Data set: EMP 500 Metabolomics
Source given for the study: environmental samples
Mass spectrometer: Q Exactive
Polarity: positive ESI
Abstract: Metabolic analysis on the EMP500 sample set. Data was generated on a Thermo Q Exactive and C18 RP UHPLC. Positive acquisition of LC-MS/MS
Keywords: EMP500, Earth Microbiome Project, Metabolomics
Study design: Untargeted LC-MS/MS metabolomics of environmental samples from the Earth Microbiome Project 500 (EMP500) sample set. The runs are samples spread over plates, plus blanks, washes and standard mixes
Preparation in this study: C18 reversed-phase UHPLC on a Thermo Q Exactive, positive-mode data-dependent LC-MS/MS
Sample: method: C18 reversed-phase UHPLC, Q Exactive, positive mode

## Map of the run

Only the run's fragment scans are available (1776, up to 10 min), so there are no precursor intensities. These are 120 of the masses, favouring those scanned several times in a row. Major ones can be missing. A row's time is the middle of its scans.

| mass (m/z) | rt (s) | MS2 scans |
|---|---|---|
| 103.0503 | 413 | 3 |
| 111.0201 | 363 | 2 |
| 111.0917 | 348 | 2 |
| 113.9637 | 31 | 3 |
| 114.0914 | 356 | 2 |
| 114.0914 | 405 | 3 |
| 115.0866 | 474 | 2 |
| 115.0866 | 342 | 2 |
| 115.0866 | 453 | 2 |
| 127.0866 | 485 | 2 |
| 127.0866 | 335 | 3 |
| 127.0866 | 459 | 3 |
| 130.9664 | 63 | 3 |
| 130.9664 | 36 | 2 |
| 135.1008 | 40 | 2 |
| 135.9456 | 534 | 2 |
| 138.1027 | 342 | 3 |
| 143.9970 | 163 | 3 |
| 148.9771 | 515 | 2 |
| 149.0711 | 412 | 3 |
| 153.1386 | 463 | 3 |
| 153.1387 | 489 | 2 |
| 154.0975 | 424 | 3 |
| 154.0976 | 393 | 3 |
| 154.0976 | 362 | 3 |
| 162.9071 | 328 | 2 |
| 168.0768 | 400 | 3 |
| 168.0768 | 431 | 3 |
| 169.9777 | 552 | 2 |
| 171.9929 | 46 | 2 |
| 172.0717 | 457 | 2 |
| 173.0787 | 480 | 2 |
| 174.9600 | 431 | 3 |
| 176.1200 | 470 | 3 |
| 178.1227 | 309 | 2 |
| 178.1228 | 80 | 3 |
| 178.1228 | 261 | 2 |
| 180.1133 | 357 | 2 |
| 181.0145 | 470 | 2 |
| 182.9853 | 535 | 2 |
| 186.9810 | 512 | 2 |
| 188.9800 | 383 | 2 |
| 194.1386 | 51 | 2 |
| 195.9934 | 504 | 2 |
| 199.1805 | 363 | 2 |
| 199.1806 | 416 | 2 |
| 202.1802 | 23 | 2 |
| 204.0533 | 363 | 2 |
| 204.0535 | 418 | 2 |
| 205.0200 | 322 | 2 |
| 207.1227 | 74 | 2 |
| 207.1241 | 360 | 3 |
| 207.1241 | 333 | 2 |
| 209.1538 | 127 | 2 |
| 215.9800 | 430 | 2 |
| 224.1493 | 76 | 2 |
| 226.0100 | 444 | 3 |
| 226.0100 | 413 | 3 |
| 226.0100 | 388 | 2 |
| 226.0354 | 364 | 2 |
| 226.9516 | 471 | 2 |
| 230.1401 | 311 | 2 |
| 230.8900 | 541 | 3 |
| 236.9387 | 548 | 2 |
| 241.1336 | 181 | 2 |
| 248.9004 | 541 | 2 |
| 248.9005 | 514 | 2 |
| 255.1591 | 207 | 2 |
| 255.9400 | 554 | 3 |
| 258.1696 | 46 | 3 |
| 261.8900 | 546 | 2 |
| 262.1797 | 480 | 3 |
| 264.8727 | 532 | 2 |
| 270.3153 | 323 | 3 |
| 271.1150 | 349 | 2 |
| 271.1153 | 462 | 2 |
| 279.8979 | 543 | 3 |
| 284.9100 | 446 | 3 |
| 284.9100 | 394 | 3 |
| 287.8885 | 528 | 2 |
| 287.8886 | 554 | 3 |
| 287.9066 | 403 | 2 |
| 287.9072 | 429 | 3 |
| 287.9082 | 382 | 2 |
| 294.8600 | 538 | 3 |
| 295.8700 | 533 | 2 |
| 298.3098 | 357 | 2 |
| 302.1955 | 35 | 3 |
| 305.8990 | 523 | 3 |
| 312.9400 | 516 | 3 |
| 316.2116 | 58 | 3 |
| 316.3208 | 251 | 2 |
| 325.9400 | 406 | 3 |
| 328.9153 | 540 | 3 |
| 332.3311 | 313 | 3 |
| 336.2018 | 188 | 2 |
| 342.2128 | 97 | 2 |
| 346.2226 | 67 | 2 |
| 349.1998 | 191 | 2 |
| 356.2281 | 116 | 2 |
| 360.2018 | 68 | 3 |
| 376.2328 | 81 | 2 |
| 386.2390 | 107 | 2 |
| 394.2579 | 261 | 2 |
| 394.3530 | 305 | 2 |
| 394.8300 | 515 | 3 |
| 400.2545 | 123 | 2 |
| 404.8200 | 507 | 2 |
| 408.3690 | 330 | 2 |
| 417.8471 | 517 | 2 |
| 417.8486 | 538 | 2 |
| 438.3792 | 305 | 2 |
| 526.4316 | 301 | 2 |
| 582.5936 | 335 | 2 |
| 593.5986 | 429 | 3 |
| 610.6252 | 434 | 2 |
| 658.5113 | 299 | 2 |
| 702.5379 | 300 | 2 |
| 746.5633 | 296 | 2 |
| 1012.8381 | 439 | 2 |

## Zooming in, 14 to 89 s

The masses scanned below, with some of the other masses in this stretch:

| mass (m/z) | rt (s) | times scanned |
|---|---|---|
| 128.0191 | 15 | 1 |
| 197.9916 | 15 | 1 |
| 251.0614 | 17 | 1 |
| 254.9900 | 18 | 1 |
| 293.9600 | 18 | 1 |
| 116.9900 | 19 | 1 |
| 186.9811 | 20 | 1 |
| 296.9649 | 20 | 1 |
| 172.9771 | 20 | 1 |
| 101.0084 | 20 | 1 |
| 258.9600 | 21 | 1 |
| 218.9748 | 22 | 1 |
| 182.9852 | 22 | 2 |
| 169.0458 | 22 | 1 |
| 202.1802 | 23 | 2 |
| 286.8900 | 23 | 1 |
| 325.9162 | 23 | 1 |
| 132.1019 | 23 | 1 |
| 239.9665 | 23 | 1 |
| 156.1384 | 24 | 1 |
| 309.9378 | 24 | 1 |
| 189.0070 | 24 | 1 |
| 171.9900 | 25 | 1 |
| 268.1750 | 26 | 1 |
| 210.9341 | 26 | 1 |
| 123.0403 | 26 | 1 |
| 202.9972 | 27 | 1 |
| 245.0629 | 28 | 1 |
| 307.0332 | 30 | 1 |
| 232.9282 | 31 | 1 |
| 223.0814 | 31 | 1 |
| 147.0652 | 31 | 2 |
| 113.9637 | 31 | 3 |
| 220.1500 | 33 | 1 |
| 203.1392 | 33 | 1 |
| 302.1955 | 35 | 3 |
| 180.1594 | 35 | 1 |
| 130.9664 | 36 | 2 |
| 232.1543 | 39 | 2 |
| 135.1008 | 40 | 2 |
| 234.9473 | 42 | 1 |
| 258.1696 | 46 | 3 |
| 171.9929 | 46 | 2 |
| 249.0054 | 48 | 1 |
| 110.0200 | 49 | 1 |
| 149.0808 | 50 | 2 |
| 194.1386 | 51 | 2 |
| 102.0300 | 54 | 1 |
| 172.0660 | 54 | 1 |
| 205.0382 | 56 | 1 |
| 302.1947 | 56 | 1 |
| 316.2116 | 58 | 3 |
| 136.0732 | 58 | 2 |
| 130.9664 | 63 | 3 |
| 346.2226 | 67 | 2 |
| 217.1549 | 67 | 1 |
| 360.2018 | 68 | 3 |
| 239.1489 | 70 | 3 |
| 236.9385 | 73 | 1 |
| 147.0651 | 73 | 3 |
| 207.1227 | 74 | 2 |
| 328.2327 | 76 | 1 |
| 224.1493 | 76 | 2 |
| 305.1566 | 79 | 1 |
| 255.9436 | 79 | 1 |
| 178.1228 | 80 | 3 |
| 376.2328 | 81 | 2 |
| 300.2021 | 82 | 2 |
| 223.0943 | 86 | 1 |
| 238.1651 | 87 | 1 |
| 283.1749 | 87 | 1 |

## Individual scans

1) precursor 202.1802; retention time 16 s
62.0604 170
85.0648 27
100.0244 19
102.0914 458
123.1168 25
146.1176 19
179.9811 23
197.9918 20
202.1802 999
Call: Neutral formula C11H23NO2 ([M+H]+); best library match 4-Hydroxy-1-(2-hydroxyethyl)-2,2,6,6-tetramethylpiperidine, SMILES CC1(C)CC(O)CC(C)(C)N1CCO.
Peak assignments:
62.0604 C2H8NO+
85.0648 C5H9O+
102.0914 C5H12NO+
123.1168 C9H15+
146.1176 C7H16NO2+ (C4H8 lost)
202.1802 C11H24NO2+ (precursor)

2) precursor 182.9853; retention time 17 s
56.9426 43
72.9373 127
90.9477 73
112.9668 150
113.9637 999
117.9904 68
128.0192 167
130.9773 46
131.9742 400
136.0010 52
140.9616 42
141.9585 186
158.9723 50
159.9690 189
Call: Likely inorganic or metal-containing ion. Estimated probability 0.80.

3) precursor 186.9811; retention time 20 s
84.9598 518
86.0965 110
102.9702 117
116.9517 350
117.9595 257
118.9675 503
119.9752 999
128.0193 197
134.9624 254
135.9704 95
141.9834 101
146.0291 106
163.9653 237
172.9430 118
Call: Likely inorganic or metal-containing ion. Estimated probability 0.80.

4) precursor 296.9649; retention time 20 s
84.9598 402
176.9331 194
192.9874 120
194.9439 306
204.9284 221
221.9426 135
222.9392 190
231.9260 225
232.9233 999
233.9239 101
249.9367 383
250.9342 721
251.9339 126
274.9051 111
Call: Likely inorganic or metal-containing ion. Estimated probability 0.80.

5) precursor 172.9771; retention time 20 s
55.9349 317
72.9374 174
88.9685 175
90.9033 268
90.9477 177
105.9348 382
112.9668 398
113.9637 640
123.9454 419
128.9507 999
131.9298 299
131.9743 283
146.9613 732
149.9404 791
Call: Likely inorganic or metal-containing ion. Estimated probability 0.80.

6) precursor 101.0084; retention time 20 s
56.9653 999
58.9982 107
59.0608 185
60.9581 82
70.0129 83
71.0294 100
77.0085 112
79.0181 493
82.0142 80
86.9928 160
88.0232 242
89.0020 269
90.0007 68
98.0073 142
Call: Losses from the precursor: C2H2O to 58.9982.

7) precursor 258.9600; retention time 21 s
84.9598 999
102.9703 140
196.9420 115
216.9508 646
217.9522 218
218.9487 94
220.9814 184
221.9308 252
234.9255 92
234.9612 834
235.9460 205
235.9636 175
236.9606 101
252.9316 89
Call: Likely inorganic or metal-containing ion. Estimated probability 0.65.

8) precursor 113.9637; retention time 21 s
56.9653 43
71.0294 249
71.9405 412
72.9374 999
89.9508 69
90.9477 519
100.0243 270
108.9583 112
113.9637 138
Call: Likely inorganic or metal-containing ion. Estimated probability 0.80.

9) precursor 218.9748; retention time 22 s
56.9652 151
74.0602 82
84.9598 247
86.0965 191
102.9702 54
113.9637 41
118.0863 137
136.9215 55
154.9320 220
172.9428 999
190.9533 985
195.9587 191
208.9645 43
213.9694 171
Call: Likely inorganic or metal-containing ion. Estimated probability 0.80.

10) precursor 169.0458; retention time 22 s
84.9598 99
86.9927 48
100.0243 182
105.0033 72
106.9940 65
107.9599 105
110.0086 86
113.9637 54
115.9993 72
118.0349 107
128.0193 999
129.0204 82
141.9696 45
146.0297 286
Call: Likely magnesium adduct ion: MgC5H9N2O3+. Estimated probability 0.93.

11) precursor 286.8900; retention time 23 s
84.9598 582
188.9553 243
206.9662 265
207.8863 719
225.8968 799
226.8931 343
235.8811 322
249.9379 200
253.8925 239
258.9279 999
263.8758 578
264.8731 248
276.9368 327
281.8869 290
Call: Likely inorganic or metal-containing ion. Estimated probability 0.65.

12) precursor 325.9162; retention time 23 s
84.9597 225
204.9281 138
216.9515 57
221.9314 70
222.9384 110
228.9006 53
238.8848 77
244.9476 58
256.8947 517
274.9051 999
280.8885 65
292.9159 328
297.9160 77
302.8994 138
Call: Likely inorganic or metal-containing ion. Estimated probability 0.80.

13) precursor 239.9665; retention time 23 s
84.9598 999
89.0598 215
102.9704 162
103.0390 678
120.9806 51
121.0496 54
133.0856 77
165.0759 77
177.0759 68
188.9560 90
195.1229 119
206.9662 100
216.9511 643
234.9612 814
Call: Likely calcium adduct ion: CaC3H6NO9+. Estimated probability 0.56.

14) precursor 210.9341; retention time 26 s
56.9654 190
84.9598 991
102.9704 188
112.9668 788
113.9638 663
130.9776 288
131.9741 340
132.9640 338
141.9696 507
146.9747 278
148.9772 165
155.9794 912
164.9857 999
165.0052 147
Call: Likely inorganic or metal-containing ion. Estimated probability 0.65.

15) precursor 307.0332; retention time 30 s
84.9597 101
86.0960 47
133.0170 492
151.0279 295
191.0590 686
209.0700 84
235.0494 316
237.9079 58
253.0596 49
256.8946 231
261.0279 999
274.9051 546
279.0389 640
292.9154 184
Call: Losses from the precursor: CO to 279.0389, CH2O2 to 261.0279. Ranked ion formulas (unconfirmed): C10H12ClN2O7+ 0.16.

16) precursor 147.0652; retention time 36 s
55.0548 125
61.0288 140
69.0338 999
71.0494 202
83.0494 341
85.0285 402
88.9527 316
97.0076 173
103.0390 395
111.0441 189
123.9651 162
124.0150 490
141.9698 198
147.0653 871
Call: Composition C6H11O4+; not identified further. Possibly formed in the source. Estimated probability 1.00.
Peak assignments:
55.0548 C4H7+ (C2H4O4 lost)
61.0288 C2H5O2+ (C4H6O2 lost)
69.0338 C4H5O+ (C2H6O3 lost)
71.0494 C4H7O+ (C2H4O3 lost)
83.0494 C5H7O+ (CH2O2 + H2O lost)
85.0285 C4H5O2+ (C2H6O2 lost)
103.0390 C4H7O3+ (C2H4O lost)
111.0441 C6H7O2+ (2 H2O lost)
147.0653 C6H11O4+ (precursor)

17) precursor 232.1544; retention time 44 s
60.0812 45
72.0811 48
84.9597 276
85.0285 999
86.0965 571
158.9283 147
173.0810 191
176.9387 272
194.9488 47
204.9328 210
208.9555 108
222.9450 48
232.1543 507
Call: Lipid: CAR 4:0 (C11H21NO4, [M+H]+).
Peak assignments:
60.0812 C3H10N+
72.0811 C4H10N+
85.0285 C4H5O2+
86.0965 C5H12N+
173.0810 C8H13O4+ (C3H9N lost)
232.1543 C11H22NO4+ (precursor)

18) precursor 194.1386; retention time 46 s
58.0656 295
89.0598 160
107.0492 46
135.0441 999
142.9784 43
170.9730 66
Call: Ion formula probably C8H20NO4+. This ion alone may not settle the call.

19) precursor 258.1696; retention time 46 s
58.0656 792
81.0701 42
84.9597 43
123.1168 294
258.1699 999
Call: Ion C13H24NO4+, likely [M+H]+ of C13H23NO4; structure open. Estimated probability 0.99.
Chance of each structure for C13H23NO4 [M+H]+:
4-oxo-4-(2,2,6,6-tetramethylpiperidin-4-yl)oxybutanoic acid, CC1(C)CC(OC(=O)CCC(=O)O)CC(C)(C)N1 (0.39)
COC(=O)CC(=O)OC1CC(C)(C)NC(C)(C)C1 (0.07)
none of these (0.54)
Peak assignments:
58.0656 C3H8N+
81.0701 C6H9+
123.1168 C9H15+
258.1699 C13H24NO4+ (precursor)

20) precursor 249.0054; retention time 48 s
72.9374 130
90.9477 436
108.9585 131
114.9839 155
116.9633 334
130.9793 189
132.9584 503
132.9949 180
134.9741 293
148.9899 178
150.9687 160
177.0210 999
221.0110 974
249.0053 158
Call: Likely inorganic or metal-containing ion. Estimated probability 0.65.

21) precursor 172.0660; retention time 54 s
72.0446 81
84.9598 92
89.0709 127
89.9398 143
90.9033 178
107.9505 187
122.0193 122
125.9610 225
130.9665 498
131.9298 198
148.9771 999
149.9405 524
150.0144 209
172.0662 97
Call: No confident match or formula.

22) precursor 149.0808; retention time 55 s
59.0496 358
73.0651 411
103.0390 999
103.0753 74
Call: Ion C6H13O4+, likely [M+H]+ of C6H12O4; structure open. Estimated probability 0.97.
Chance of each structure for C6H12O4 [M+H]+:
Kethoxal, CCOC(C)C(=O)C(O)O (0.11)
none of these (0.89)
Peak assignments:
59.0496 C3H7O+ (C3H6O3 lost)
73.0651 C4H9O+ (C2H4O3 lost)
103.0390 C4H7O3+ (C2H6O lost)
103.0753 C5H11O2+ (CH2O2 lost)

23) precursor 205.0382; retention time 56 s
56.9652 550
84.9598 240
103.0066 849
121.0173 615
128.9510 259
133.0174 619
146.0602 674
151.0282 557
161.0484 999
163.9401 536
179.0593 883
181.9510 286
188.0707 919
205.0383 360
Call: Losses from the precursor: CO2 to 161.0484.

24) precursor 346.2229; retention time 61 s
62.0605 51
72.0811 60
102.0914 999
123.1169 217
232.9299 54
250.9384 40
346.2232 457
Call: Ion C17H32NO6+, likely [M+H]+ of C17H31NO6; structure open. Estimated probability 0.96.
Chance of each structure for C17H31NO6 [M+H]+:
CC1(C)CC(OC(=O)CCC(=O)OCCO)CC(C)(C)N1CCO (in silico) (0.16)
CC1(C)CC(OCCOC(=O)CCC(=O)O)CC(C)(C)N1CCO (in silico) (0.05)
none of these (0.79)
Peak assignments:
62.0605 C2H8NO+
72.0811 C4H10N+
102.0914 C5H12NO+
123.1169 C9H15+
346.2232 C17H32NO6+ (precursor)

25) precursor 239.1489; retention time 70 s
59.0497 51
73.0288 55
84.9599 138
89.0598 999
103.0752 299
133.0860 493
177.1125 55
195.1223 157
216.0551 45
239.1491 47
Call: Composition C10H23O6+; not identified further. Estimated probability 1.00.
Peak assignments:
59.0497 C3H7O+
73.0288 C3H5O2+
89.0598 C4H9O2+
103.0752 C5H11O2+
133.0860 C6H13O3+
177.1125 C8H17O4+ (C2H6O2 lost)
195.1223 C8H19O5+ (C2H4O lost)
239.1491 C10H23O6+ (precursor)

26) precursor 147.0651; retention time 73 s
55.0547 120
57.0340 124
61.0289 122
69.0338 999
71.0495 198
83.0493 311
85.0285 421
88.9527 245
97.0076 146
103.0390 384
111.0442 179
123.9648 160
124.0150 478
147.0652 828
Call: Composition C6H11O4+; not identified further. Possibly formed in the source. Estimated probability 1.00.
Peak assignments:
55.0547 C4H7+ (C2H4O4 lost)
57.0340 C3H5O+ (C3H6O3 lost)
61.0289 C2H5O2+ (C4H6O2 lost)
69.0338 C4H5O+ (C2H6O3 lost)
71.0495 C4H7O+ (C2H4O3 lost)
83.0493 C5H7O+ (CH2O2 + H2O lost)
85.0285 C4H5O2+ (C2H6O2 lost)
103.0390 C4H7O3+ (C2H4O lost)
111.0442 C6H7O2+ (2 H2O lost)
147.0652 C6H11O4+ (precursor)

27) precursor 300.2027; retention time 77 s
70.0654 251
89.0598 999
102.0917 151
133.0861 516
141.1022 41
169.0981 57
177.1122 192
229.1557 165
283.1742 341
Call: Composition C12H30NO7+; not identified further. Estimated probability 1.00.
Peak assignments:
89.0598 C4H9O2+
133.0861 C6H13O3+

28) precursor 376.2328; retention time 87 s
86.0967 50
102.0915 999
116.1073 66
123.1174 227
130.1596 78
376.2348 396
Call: Ion formula probably C18H34NO7+. Estimated probability 0.58.
Peak assignments:
86.0967 C5H12N+
102.0915 C5H12NO+
116.1073 C6H14NO+
123.1174 C9H15+
130.1596 C8H20N+
376.2348 C18H34NO7+ (precursor)

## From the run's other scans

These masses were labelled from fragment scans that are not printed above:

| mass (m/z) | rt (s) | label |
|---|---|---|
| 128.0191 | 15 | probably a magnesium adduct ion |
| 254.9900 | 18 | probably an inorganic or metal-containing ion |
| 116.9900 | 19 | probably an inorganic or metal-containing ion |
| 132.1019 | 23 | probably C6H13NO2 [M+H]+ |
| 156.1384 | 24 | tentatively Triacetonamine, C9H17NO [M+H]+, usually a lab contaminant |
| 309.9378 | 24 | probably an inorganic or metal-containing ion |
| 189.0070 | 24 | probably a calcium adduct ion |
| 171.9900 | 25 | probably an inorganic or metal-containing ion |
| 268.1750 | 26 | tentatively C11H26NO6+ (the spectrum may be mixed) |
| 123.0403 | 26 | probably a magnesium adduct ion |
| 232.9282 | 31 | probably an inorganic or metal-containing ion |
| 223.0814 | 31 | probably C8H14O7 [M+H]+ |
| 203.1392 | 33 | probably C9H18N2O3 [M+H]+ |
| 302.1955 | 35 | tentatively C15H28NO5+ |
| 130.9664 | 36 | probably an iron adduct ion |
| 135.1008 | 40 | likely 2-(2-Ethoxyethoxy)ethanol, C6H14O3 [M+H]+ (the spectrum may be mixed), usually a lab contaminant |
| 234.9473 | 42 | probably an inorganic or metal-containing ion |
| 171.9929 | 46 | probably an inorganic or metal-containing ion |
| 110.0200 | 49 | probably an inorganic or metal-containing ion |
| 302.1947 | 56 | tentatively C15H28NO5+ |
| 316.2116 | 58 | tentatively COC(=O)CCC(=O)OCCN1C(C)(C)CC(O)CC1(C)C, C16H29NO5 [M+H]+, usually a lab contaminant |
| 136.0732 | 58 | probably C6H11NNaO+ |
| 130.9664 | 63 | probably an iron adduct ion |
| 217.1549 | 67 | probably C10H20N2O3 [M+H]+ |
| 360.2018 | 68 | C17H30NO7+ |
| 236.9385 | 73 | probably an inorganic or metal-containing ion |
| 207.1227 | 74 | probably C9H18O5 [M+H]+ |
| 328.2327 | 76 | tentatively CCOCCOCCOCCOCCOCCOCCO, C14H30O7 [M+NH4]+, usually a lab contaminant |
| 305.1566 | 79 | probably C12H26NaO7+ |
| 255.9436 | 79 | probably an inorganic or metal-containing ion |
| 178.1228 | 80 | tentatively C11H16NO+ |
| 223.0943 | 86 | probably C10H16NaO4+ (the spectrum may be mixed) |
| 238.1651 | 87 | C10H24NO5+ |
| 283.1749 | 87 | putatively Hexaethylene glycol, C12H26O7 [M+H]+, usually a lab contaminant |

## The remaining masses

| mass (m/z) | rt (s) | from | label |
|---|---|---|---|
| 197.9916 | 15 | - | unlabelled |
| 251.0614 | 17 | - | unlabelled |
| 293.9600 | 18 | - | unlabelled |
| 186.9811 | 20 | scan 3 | probably an inorganic or metal-containing ion |
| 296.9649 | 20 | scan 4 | probably an inorganic or metal-containing ion |
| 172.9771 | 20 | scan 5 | probably an inorganic or metal-containing ion |
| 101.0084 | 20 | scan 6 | unlabelled |
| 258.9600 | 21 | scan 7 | probably an inorganic or metal-containing ion |
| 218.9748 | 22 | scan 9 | probably an inorganic or metal-containing ion |
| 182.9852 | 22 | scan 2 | probably an inorganic or metal-containing ion |
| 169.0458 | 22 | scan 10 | probably a magnesium adduct ion |
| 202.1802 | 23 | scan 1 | putatively 4-Hydroxy-1-(2-hydroxyethyl)-2,2,6,6-tetramethylpiperidine, C11H23NO2 [M+H]+, usually a lab contaminant |
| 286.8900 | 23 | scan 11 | probably an inorganic or metal-containing ion |
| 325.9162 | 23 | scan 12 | probably an inorganic or metal-containing ion |
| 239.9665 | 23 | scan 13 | probably a calcium adduct ion |
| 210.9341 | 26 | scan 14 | probably an inorganic or metal-containing ion |
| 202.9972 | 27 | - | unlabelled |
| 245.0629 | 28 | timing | probably [M+Na]+ of the molecule that gives 223.0814 (C8H14O7) |
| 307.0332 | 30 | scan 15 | unlabelled |
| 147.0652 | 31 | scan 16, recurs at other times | C6H11O4+ (perhaps background, or a peak's tail) |
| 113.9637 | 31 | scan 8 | probably an inorganic or metal-containing ion |
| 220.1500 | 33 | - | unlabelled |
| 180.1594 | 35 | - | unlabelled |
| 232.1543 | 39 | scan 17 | CAR 4:0, C11H21NO4 [M+H]+ |
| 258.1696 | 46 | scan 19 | probably C13H23NO4 [M+H]+ |
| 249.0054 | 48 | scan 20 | probably an inorganic or metal-containing ion |
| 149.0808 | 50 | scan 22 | probably C6H12O4 [M+H]+ |
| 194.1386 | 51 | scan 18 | tentatively C8H20NO4+ |
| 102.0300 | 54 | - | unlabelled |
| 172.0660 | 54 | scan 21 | unlabelled |
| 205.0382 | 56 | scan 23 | unlabelled |
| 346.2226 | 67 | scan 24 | probably C17H31NO6 [M+H]+ |
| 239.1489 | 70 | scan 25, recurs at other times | C10H23O6+ (perhaps background, or a peak's tail) |
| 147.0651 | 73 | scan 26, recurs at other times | C6H11O4+ (perhaps background, or a peak's tail) |
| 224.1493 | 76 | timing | probably [M+NH4]+ of the molecule that gives 207.1227 (C9H18O5) |
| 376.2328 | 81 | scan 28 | tentatively C18H34NO7+ |
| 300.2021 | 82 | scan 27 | C12H30NO7+ |

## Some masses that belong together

- At 31 s, 2 masses probably come from one molecule, C8H14O7: 223.0814 [M+H]+ and 245.0629 [M+Na]+.
- At 74 s, 2 masses probably come from one molecule, C9H18O5: 207.1227 [M+H]+ and 224.1493 [M+NH4]+.